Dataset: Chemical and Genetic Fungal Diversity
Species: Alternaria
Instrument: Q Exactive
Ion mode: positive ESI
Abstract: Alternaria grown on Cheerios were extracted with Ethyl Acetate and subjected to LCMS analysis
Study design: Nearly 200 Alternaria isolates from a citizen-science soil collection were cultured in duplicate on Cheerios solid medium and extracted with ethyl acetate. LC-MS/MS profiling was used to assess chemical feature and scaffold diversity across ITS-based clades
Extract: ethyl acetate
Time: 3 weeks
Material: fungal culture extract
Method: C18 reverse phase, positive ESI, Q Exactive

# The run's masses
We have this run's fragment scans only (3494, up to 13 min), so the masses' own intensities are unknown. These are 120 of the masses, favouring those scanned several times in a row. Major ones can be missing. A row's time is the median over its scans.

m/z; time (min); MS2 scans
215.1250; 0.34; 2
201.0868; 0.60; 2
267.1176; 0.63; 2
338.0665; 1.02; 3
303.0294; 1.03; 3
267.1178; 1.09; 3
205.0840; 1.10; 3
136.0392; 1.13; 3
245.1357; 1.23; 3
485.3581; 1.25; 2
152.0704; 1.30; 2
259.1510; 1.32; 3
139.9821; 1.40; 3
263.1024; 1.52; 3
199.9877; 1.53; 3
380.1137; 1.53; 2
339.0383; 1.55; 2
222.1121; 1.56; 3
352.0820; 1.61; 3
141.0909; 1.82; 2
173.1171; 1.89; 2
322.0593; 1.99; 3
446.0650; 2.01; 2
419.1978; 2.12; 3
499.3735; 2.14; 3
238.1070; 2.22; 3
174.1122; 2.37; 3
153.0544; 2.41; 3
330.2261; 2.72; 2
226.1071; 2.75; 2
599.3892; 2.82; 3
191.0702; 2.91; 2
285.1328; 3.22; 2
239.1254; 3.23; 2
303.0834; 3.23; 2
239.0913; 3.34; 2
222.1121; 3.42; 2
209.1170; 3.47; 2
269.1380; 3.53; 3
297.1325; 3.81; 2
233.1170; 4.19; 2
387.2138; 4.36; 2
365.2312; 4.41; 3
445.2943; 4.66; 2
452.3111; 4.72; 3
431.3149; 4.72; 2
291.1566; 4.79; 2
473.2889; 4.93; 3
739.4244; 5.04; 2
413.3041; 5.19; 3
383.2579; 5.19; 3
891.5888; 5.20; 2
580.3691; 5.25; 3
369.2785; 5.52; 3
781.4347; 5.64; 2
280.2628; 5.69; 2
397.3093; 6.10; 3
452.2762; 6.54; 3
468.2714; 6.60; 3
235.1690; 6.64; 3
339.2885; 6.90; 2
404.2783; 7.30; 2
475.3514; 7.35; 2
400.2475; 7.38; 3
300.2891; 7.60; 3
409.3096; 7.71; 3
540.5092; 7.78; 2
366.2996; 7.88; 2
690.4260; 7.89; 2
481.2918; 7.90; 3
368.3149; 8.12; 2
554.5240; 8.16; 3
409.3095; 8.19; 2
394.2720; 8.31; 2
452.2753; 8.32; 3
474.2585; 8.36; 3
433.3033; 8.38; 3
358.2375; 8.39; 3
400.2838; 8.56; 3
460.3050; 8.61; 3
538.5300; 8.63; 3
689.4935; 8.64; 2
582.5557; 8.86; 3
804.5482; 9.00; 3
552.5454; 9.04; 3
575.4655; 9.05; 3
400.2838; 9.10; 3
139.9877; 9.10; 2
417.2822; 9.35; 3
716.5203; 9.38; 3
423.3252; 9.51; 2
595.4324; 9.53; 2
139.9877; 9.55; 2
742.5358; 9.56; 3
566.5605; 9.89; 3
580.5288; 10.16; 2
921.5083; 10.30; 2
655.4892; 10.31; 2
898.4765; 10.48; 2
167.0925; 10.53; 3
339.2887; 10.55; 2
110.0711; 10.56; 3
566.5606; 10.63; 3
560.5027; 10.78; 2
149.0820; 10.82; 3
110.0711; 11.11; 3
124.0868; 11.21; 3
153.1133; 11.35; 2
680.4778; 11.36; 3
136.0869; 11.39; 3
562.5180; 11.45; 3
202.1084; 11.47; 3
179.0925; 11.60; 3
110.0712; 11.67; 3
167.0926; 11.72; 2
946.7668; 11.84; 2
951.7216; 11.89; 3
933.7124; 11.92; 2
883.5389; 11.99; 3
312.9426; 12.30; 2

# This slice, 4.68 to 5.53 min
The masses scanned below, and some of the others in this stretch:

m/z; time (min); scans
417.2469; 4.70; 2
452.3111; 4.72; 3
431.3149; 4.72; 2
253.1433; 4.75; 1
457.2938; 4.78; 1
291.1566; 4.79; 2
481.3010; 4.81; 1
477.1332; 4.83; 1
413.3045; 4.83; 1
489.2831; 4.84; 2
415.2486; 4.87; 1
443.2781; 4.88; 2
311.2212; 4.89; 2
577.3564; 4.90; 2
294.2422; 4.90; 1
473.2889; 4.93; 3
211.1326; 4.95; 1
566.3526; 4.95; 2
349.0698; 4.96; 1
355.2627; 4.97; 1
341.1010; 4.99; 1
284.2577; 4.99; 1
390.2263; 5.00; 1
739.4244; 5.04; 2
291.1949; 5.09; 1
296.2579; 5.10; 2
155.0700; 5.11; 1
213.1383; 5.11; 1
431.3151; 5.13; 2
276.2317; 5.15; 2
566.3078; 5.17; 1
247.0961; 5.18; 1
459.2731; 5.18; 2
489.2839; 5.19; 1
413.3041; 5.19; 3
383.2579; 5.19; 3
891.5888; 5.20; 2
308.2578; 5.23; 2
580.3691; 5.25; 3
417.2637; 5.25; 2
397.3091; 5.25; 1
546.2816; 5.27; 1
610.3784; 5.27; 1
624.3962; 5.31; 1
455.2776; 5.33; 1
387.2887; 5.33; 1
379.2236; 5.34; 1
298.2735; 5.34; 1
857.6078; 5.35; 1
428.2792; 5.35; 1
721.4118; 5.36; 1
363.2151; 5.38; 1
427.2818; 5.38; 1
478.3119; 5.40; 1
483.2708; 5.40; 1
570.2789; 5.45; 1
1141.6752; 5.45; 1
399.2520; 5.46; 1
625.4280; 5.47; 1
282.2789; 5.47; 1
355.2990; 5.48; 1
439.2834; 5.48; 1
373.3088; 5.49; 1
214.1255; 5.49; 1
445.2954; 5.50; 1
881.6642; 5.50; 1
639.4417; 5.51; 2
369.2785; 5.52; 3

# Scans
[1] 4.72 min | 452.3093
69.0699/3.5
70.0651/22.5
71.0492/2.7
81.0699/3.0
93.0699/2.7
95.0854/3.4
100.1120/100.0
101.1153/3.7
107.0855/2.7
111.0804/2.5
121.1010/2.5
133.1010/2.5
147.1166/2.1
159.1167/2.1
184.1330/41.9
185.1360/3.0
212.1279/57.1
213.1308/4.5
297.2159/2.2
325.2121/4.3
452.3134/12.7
C24H42N3O5+; most likely C24H41N3O5 as [M+H]+. No structure assigned. Class: Peptidomimetics.
Peak formulas, by exact mass:
- 452.3134: precursor
- 325.2121: C17H29N2O4+ (C7H13NO lost)
- 212.1279: C11H18NO3+
- 184.1330: C10H18NO2+
- 100.1120: C6H14N+
- 70.0651: C4H8N+

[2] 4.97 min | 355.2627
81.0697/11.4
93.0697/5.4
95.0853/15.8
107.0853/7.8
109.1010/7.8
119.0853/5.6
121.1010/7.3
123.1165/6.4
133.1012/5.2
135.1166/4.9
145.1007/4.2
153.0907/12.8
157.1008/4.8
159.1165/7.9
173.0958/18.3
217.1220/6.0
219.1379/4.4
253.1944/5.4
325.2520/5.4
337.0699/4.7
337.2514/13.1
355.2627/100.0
The ion is C24H35O2+.
Peak formulas, by exact mass:
- 355.2627: precursor
- 337.2514: C24H33O+ (H2O lost)
- 325.2520: C23H33O+ (CH2O lost)
- 253.1944: C19H25+ (C5H10O2 lost)
- 219.1379: C14H19O2+ (C10H16 lost)
- 217.1220: C14H17O2+ (C10H18 lost)
- 173.0958: C12H13O+ (C12H22O lost)
- 159.1165: C12H15+ (C12H20O2 lost)
- 157.1008: C12H13+ (C12H22O2 lost)
- 153.0907: C9H13O2+
- 145.1007: C11H13+
- 135.1166: C10H15+
- 133.1012: C10H13+
- 123.1165: C9H15+
- 119.0853: C9H11+
- 109.1010: C8H13+
- 107.0853: C8H11+
- 95.0853: C7H11+
- 93.0697: C7H9+
- 81.0697: C6H9+

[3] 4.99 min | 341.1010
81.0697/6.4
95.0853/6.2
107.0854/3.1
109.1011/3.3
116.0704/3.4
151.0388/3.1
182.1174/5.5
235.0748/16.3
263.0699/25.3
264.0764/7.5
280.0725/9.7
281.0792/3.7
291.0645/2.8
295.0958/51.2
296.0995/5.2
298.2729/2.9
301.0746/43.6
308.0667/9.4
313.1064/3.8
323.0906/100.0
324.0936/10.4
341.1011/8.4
C19H17O6+; most likely C19H16O6 as [M+H]+. No structure assigned.
Peak formulas, by exact mass:
- 341.1011: precursor
- 323.0906: C19H15O5+ (H2O lost)
- 295.0958: C18H15O4+ (CH2O2 lost)
- 263.0699: C17H11O3+ (C2H6O3 lost)
- 235.0748: C16H11O2+ (C3H6O4 lost)
- 95.0853: C7H11+
- 81.0697: C6H9+

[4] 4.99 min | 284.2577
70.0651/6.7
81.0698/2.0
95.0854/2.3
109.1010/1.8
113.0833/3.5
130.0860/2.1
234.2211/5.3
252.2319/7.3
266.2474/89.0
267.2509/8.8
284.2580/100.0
C17H34NO2+; most likely C17H33NO2 as [M+H]+. No structure assigned.
Peak formulas, by exact mass:
- 284.2580: precursor
- 266.2474: C17H32NO+ (H2O lost)
- 252.2319: C16H30NO+ (CH4O lost)
- 234.2211: C16H28N+
- 70.0651: C4H8N+

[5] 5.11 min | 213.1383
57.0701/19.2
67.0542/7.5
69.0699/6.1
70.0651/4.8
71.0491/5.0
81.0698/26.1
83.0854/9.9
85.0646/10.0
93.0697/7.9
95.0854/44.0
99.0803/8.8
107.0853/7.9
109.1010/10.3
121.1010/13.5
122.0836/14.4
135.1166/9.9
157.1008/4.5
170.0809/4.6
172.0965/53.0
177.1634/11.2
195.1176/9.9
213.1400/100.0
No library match. No confident formula. Fragments with one fitting formula: 157.1008 C12H13+, 135.1166 C10H15+, 107.0853 C8H11+, 93.0697 C7H9+, 81.0698 C6H9+, 67.0542 C5H7+, 57.0701 C4H9+.

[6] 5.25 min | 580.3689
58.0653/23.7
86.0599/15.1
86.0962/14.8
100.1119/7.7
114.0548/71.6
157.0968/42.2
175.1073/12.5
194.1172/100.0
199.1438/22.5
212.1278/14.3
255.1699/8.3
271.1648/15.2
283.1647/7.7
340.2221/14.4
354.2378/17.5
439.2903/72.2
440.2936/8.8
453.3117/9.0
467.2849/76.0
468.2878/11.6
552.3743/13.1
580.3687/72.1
Putatively destruxin B2 (C29H49N5O7, [M+H]+): CC(C)CC1OC(=O)CCNC(=O)C(C)N(C)C(=O)C(C(C)C)N(C)C(=O)C(C(C)C)NC(=O)C2CCCN2C1=O. Belongs to Peptidomimetics.
Peak formulas, by exact mass:
- 580.3687: precursor
- 467.2849: C23H39N4O6+ (C6H11NO lost)
- 453.3117: C28H41N2O3+
- 439.2903: C22H39N4O5+ (C7H11NO2 lost)
- 354.2378: C18H32N3O4+
- 340.2221: C17H30N3O4+
- 283.1647: C14H23N2O4+
- 271.1648: C13H23N2O4+
- 255.1699: C13H23N2O3+
- 212.1278: C11H18NO3+
- 199.1438: C10H19N2O2+
- 194.1172: C11H16NO2+
- 175.1073: C7H15N2O3+
- 157.0968: C7H13N2O2+
- 114.0548: C5H8NO2+
- 86.0962: C5H12N+
- 86.0599: C4H8NO+
- 58.0653: C3H8N+

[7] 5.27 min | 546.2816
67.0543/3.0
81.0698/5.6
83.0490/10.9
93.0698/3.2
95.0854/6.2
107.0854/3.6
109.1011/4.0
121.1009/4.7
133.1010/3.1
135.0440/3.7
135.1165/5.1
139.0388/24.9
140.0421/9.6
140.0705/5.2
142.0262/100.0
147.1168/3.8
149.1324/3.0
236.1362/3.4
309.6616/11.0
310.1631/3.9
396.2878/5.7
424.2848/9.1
C26H45NO9P+; most likely C26H44NO9P as [M+H]+. No structure assigned. Class: Organic phosphoric acids and derivatives.
Peak formulas, by exact mass:
- 142.0262: C2H9NO4P+
- 140.0705: C7H10NO2+
- 139.0388: C7H7O3+
- 135.1165: C10H15+
- 95.0854: C7H11+
- 83.0490: C5H7O+
- 81.0698: C6H9+

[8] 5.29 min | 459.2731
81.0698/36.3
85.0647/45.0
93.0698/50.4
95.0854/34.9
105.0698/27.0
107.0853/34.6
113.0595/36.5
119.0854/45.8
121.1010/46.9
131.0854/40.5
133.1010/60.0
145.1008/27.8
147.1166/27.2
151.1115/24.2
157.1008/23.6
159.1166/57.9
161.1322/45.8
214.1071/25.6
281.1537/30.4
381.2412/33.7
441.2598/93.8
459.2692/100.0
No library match. No confident formula. Fragments with one fitting formula: 161.1322 C12H17+, 159.1166 C12H15+, 157.1008 C12H13+, 151.1115 C10H15O+, 147.1166 C11H15+, 145.1008 C11H13+, 133.1010 C10H13+, 131.0854 C10H11+, 119.0854 C9H11+, 113.0595 C6H9O2+, 107.0853 C8H11+, 105.0698 C8H9+, 95.0854 C7H11+, 93.0698 C7H9+, 85.0647 C5H9O+, 81.0698 C6H9+.

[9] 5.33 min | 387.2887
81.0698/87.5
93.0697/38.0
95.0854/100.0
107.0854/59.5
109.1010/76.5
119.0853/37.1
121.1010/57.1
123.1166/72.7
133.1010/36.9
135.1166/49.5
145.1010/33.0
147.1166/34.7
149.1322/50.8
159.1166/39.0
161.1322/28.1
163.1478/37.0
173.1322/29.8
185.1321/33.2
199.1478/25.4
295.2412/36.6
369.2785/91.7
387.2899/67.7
The ion is C25H39O3+. Class: Prenol lipids.
Peak formulas, by exact mass:
- 387.2899: precursor
- 369.2785: C25H37O2+ (H2O lost)
- 295.2412: C22H31+ (C3H8O3 lost)
- 199.1478: C15H19+ (C10H20O3 lost)
- 185.1321: C14H17+
- 173.1322: C13H17+
- 163.1478: C12H19+
- 161.1322: C12H17+
- 159.1166: C12H15+
- 149.1322: C11H17+
- 147.1166: C11H15+
- 145.1010: C11H13+
- 135.1166: C10H15+
- 133.1010: C10H13+
- 123.1166: C9H15+
- 119.0853: C9H11+
- 109.1010: C8H13+
- 107.0854: C8H11+
- 95.0854: C7H11+
- 93.0697: C7H9+
- 81.0698: C6H9+

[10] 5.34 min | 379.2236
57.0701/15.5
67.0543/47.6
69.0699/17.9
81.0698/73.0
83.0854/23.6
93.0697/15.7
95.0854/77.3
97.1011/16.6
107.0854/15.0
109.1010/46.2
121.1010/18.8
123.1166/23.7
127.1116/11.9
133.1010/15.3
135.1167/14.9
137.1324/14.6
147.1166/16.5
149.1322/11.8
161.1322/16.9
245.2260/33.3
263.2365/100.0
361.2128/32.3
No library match. Ranked ion formulas (unconfirmed): C23H32NaO3+, score 0.23. Precursor loses H2O to 361.2128. Fragments with one fitting formula: 161.1322 C12H17+, 149.1322 C11H17+, 147.1166 C11H15+, 137.1324 C10H17+, 135.1167 C10H15+, 133.1010 C10H13+, 127.1116 C8H15O+, 123.1166 C9H15+, 109.1010 C8H13+, 107.0854 C8H11+, 97.1011 C7H13+, 95.0854 C7H11+, 93.0697 C7H9+, 83.0854 C6H11+, 81.0698 C6H9+, 69.0699 C5H9+, 67.0543 C5H7+, 57.0701 C4H9+.

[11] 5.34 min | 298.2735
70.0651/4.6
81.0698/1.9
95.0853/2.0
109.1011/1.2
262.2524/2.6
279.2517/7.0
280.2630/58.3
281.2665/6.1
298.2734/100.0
The ion is C18H36NO2+.
Peak formulas, by exact mass:
- 298.2734: precursor
- 280.2630: C18H34NO+ (H2O lost)
- 262.2524: C18H32N+ (2 H2O lost)
- 70.0651: C4H8N+

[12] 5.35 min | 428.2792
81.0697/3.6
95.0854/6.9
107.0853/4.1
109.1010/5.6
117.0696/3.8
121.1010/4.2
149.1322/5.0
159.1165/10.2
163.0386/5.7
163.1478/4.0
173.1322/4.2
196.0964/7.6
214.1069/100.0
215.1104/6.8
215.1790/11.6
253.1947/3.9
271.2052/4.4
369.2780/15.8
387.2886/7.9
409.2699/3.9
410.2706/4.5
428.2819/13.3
The ion is C26H38NO4+.
Peak formulas, by exact mass:
- 428.2819: precursor
- 369.2780: C25H37O2+ (CHNO2 lost)
- 271.2052: C19H27O+ (C7H11NO3 lost)
- 215.1790: C16H23+
- 214.1069: C10H16NO4+
- 196.0964: C10H14NO3+
- 173.1322: C13H17+
- 163.0386: C9H7O3+
- 159.1165: C12H15+
- 149.1322: C11H17+
- 109.1010: C8H13+
- 107.0853: C8H11+
- 95.0854: C7H11+

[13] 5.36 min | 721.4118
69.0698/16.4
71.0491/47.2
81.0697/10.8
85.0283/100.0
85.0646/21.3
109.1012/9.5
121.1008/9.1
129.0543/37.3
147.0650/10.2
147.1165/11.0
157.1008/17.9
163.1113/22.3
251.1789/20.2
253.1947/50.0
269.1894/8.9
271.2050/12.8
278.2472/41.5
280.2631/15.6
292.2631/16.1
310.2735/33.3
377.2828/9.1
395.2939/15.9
Ion formula probably C39H61O12+. Class: Steroids and steroid derivatives.
Peak formulas, by exact mass:
- 395.2939: C27H39O2+
- 377.2828: C27H37O+
- 271.2050: C19H27O+
- 269.1894: C19H25O+
- 253.1947: C19H25+
- 251.1789: C19H23+
- 163.1113: C11H15O+
- 157.1008: C12H13+
- 147.1165: C11H15+
- 147.0650: C6H11O4+
- 129.0543: C6H9O3+
- 109.1012: C8H13+
- 85.0646: C5H9O+
- 85.0283: C4H5O2+
- 81.0697: C6H9+
- 71.0491: C4H7O+
- 69.0698: C5H9+

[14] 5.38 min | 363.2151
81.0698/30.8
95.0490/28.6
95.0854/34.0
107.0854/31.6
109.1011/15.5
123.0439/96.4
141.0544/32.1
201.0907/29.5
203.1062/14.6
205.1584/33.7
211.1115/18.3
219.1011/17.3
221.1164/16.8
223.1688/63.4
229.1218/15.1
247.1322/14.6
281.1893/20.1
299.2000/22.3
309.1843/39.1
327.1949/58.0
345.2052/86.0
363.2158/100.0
The ion is C21H31O5+. Class: Prenol lipids.
Peak formulas, by exact mass:
- 363.2158: precursor
- 345.2052: C21H29O4+ (H2O lost)
- 327.1949: C21H27O3+ (2 H2O lost)
- 309.1843: C21H25O2+ (3 H2O lost)
- 299.2000: C20H27O2+ (CH2O2 + H2O lost)
- 281.1893: C20H25O+
- 247.1322: C15H19O3+ (C6H12O2 lost)
- 229.1218: C15H17O2+ (C6H14O3 lost)
- 223.1688: C14H23O2+ (C7H8O3 lost)
- 221.1164: C13H17O3+ (C8H14O2 lost)
- 219.1011: C13H15O3+ (C8H16O2 lost)
- 205.1584: C14H21O+ (C7H10O4 lost)
- 203.1062: C13H15O2+ (C8H16O3 lost)
- 201.0907: C13H13O2+ (C8H18O3 lost)
- 141.0544: C7H9O3+
- 123.0439: C7H7O2+
- 109.1011: C8H13+
- 107.0854: C8H11+
- 95.0854: C7H11+
- 95.0490: C6H7O+
- 81.0698: C6H9+

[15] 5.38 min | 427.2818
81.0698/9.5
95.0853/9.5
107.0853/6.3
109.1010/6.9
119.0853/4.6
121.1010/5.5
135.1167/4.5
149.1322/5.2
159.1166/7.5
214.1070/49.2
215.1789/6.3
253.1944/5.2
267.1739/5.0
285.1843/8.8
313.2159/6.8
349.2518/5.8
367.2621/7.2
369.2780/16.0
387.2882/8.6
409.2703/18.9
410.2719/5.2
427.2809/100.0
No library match. No confident formula. Precursor loses H2O to 409.2703, C2H4O2 to 367.2621. Fragments with one fitting formula: 159.1166 C12H15+, 149.1322 C11H17+, 135.1167 C10H15+, 119.0853 C9H11+, 109.1010 C8H13+, 107.0853 C8H11+, 95.0853 C7H11+, 81.0698 C6H9+.

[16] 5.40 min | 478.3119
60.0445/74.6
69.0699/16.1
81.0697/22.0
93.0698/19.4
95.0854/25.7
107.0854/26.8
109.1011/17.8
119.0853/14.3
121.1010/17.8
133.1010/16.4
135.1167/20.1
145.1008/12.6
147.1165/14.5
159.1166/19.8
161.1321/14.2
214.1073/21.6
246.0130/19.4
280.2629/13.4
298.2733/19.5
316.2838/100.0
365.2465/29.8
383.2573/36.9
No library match. No confident formula. Fragments with one fitting formula: 161.1321 C12H17+, 159.1166 C12H15+, 147.1165 C11H15+, 145.1008 C11H13+, 135.1167 C10H15+, 133.1010 C10H13+, 119.0853 C9H11+, 109.1011 C8H13+, 107.0854 C8H11+, 95.0854 C7H11+, 93.0698 C7H9+, 81.0697 C6H9+, 69.0699 C5H9+, 60.0445 C2H6NO+.

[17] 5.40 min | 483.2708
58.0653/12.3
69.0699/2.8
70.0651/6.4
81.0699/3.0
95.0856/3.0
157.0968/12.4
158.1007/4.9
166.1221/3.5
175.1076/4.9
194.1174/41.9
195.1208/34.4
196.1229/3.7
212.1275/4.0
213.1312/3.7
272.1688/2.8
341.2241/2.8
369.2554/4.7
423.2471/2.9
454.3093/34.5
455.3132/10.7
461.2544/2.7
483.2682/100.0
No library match. No confident formula. Fragments with one fitting formula: 166.1221 C10H16NO+, 157.0968 C7H13N2O2+, 95.0856 C7H11+, 81.0699 C6H9+, 70.0651 C4H8N+, 69.0699 C5H9+, 58.0653 C3H8N+. Possible markers: 70.0651 (proline immonium).

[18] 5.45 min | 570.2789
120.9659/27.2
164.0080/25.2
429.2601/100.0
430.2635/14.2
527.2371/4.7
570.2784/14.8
Likely AKML D, CC1CCCC=CCCCCCCCCC(O)C(O)C2OC2C(OP(=O)(O)OCCN)CC=CC(=O)O1 (C26H46NO9P, [M+Na]+).
Peak formulas, by exact mass:
- 570.2784: precursor
- 527.2371: C24H41NaO9P+ (C2H5N lost)
- 429.2601: C24H38NaO5+ (C2H8NO4P lost)
- 164.0080: C2H8NNaO4P+
Possible structures for C26H46NO9P [M+Na]+ (probability):
- AKML D, CC1CCCC=CCCCCCCCCC(O)C(O)C2OC2C(OP(=O)(O)OCCN)CC=CC(=O)O1, p=0.73
- none of these, p=0.27

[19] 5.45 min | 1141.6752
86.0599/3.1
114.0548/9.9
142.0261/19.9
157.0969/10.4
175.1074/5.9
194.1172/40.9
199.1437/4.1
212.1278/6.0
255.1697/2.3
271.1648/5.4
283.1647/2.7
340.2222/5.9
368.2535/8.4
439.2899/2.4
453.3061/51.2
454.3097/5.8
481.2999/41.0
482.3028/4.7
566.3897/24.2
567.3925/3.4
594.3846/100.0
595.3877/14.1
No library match. No confident formula. Fragments with one fitting formula: 157.0969 C7H13N2O2+, 114.0548 C5H8NO2+.

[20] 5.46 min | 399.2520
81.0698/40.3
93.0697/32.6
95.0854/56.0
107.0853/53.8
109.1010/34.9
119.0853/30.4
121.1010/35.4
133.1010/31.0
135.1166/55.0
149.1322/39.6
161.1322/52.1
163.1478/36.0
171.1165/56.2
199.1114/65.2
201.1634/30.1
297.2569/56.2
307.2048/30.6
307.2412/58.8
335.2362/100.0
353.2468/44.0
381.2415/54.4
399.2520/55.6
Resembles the [M+H-H2O]+ spectrum of terpestacin (CC1=CCC2(C)C(=O)C(O)=C(C(C)CO)C2CC=C(C)C(O)CCC(C)=CCC1, m/z 385.2737); the precursor differs by +O -H2. 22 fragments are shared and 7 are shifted. Ion formula C25H35O4+. The scaffold is a hypothesis.
Peak formulas, by exact mass:
- 399.2520: precursor
- 381.2415: C25H33O3+ (H2O lost)
- 201.1634: C15H21+ (C10H14O4 lost)
- 199.1114: C14H15O+
- 163.1478: C12H19+
- 161.1322: C12H17+
- 149.1322: C11H17+
- 135.1166: C10H15+
- 133.1010: C10H13+
- 119.0853: C9H11+
- 109.1010: C8H13+
- 107.0853: C8H11+
- 95.0854: C7H11+
- 93.0697: C7H9+
- 81.0698: C6H9+

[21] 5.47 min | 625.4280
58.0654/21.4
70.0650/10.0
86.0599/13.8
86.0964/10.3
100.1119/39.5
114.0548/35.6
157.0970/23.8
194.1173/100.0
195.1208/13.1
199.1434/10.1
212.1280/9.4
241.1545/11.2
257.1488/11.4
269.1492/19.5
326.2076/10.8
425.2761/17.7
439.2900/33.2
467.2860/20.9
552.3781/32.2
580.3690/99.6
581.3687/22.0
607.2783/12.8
Ion formula probably C31H57N6O7+. This ion alone may not settle the call.
Peak formulas, by exact mass:
- 580.3690: C29H50N5O7+ (C2H7N lost)
- 467.2860: C23H39N4O6+ (C8H18N2O lost)
- 439.2900: C22H39N4O5+ (C9H18N2O2 lost)
- 425.2761: C21H37N4O5+
- 326.2076: C16H28N3O4+
- 269.1492: C13H21N2O4+
- 257.1488: C12H21N2O4+
- 241.1545: C12H21N2O3+
- 212.1280: C11H18NO3+
- 199.1434: C10H19N2O2+
- 194.1173: C11H16NO2+
- 157.0970: C7H13N2O2+
- 114.0548: C5H8NO2+
- 100.1119: C6H14N+
- 86.0964: C5H12N+
- 86.0599: C4H8NO+
- 70.0650: C4H8N+
- 58.0654: C3H8N+

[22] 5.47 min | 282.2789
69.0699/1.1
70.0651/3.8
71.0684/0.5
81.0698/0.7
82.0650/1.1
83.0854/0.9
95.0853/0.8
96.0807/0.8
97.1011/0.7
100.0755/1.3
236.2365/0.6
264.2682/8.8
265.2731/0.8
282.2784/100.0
C18H36NO+; most likely C18H35NO as [M+H]+. No structure assigned.
Peak formulas, by exact mass:
- 282.2784: precursor
- 264.2682: C18H34N+ (H2O lost)
- 236.2365: C16H30N+ (C2H6O lost)
- 100.0755: C5H10NO+ (C13H26 lost)
- 97.1011: C7H13+ (C11H23NO lost)
- 96.0807: C6H10N+ (C12H26O lost)
- 95.0853: C7H11+ (C11H25NO lost)
- 83.0854: C6H11+ (C12H25NO lost)
- 82.0650: C5H8N+
- 81.0698: C6H9+
- 70.0651: C4H8N+
- 69.0699: C5H9+
Possible structures for C18H35NO [M+H]+ (probability):
- CCCCCCCCCCCCCC(=O)C1CCCN1 (in silico), p=0.12
- none of these, p=0.88

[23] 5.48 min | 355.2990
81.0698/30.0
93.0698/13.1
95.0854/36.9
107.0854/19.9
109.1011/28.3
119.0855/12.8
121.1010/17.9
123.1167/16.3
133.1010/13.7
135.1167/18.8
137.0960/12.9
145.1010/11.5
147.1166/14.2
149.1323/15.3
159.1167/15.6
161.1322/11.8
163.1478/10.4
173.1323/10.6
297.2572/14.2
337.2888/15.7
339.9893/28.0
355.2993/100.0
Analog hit: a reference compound | CC(C=O)=CCCC(C)C1CCC(C)C12CC=C(C)C(O)C2 | [M+H-H2O]+ | delta +68.0626 | +C5H8. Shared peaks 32, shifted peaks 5. Ion formula C25H39O+. The link is tentative.
Peak formulas, by exact mass:
- 355.2993: precursor
- 337.2888: C25H37+ (H2O lost)
- 297.2572: C22H33+ (C3H6O lost)
- 173.1323: C13H17+ (C12H22O lost)
- 163.1478: C12H19+ (C13H20O lost)
- 161.1322: C12H17+ (C13H22O lost)
- 159.1167: C12H15+ (C13H24O lost)
- 149.1323: C11H17+
- 147.1166: C11H15+
- 145.1010: C11H13+
- 135.1167: C10H15+
- 133.1010: C10H13+
- 123.1167: C9H15+
- 119.0855: C9H11+
- 109.1011: C8H13+
- 107.0854: C8H11+
- 95.0854: C7H11+
- 93.0698: C7H9+
- 81.0698: C6H9+

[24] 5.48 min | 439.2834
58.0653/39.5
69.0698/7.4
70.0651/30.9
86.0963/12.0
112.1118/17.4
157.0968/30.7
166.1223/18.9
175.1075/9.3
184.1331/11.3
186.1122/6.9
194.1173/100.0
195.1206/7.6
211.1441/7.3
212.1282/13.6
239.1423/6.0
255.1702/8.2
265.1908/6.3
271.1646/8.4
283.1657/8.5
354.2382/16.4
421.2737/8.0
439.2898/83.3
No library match. No confident formula. Fragments with one fitting formula: 166.1223 C10H16NO+, 157.0968 C7H13N2O2+, 112.1118 C7H14N+, 86.0963 C5H12N+, 70.0651 C4H8N+, 69.0698 C5H9+, 58.0653 C3H8N+. Possible markers: 70.0651 (proline immonium).

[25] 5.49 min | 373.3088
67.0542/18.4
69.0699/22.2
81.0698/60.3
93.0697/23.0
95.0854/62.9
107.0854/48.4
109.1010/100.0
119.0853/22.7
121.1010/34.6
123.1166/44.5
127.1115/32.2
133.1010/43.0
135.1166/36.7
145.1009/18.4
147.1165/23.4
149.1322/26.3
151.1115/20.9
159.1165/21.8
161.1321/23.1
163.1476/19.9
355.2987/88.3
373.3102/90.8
The ion is C25H41O2+.
Peak formulas, by exact mass:
- 373.3102: precursor
- 355.2987: C25H39O+ (H2O lost)
- 163.1476: C12H19+
- 161.1321: C12H17+
- 159.1165: C12H15+
- 151.1115: C10H15O+
- 149.1322: C11H17+
- 147.1165: C11H15+
- 145.1009: C11H13+
- 135.1166: C10H15+
- 133.1010: C10H13+
- 127.1115: C8H15O+
- 123.1166: C9H15+
- 119.0853: C9H11+
- 109.1010: C8H13+
- 107.0854: C8H11+
- 95.0854: C7H11+
- 93.0697: C7H9+
- 81.0698: C6H9+
- 69.0699: C5H9+
- 67.0542: C5H7+

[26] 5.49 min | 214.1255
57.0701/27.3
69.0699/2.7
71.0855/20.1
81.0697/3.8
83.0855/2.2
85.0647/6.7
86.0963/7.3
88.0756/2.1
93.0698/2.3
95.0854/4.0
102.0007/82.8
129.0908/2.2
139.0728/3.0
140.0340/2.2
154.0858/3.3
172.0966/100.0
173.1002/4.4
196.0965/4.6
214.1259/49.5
The ion is C11H20NOS+.
Peak formulas, by exact mass:
- 214.1259: precursor
- 102.0007: C3H4NOS+ (C8H16 lost)
- 95.0854: C7H11+ (C4H9NOS lost)
- 86.0963: C5H12N+ (C6H8OS lost)
- 85.0647: C5H9O+ (C6H11NS lost)
- 71.0855: C5H11+ (C6H9NOS lost)
- 57.0701: C4H9+ (C7H11NOS lost)

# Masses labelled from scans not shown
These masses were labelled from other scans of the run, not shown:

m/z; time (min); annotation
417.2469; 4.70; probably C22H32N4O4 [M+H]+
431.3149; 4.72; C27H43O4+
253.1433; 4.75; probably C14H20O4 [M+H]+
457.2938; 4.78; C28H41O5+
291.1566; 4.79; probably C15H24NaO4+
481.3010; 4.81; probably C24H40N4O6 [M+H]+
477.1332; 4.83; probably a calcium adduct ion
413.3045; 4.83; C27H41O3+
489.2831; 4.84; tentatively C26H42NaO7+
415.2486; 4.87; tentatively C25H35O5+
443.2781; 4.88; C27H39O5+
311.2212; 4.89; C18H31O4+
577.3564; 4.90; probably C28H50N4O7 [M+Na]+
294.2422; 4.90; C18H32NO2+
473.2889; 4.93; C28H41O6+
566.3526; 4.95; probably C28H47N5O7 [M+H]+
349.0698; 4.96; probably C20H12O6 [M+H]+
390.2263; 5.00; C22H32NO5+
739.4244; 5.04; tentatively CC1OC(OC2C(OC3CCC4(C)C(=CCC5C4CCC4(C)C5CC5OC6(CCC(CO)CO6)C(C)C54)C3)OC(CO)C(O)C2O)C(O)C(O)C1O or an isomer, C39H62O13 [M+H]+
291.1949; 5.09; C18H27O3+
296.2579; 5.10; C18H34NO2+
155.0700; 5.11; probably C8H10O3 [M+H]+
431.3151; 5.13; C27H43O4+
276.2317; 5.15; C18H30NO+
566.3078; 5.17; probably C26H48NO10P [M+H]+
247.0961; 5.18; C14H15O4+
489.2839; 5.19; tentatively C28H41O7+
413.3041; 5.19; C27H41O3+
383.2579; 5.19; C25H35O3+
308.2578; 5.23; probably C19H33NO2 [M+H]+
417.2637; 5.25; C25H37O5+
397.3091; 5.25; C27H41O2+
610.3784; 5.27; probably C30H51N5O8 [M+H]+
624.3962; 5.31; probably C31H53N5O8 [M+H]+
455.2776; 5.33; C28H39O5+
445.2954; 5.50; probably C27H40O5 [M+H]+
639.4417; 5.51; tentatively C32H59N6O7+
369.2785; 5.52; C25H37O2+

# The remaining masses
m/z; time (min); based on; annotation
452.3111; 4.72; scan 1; probably C24H41N3O5 [M+H]+
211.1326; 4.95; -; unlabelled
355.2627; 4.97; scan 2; C24H35O2+
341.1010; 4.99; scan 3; probably C19H16O6 [M+H]+
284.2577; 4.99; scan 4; probably C17H33NO2 [M+H]+
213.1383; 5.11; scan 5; unlabelled
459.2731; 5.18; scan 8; unlabelled
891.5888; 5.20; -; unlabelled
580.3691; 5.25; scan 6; putatively destruxin B2, C29H49N5O7 [M+H]+
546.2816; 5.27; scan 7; probably C26H44NO9P [M+H]+
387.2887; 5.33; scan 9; C25H39O3+
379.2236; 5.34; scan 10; unlabelled
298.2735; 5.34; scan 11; C18H36NO2+
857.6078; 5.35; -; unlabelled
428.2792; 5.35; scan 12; C26H38NO4+
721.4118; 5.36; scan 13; tentatively C39H61O12+
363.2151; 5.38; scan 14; C21H31O5+
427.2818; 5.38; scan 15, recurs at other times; unlabelled (perhaps background, or a peak's tail)
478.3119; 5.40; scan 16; unlabelled
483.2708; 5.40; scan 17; unlabelled
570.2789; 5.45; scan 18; likely AKML D, C26H46NO9P [M+Na]+
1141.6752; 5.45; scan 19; unlabelled
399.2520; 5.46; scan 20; C25H35O4+
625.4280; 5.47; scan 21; tentatively C31H57N6O7+
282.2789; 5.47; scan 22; probably C18H35NO [M+H]+
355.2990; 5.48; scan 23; C25H39O+
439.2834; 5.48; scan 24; unlabelled
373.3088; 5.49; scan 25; C25H41O2+
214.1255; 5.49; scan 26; C11H20NOS+
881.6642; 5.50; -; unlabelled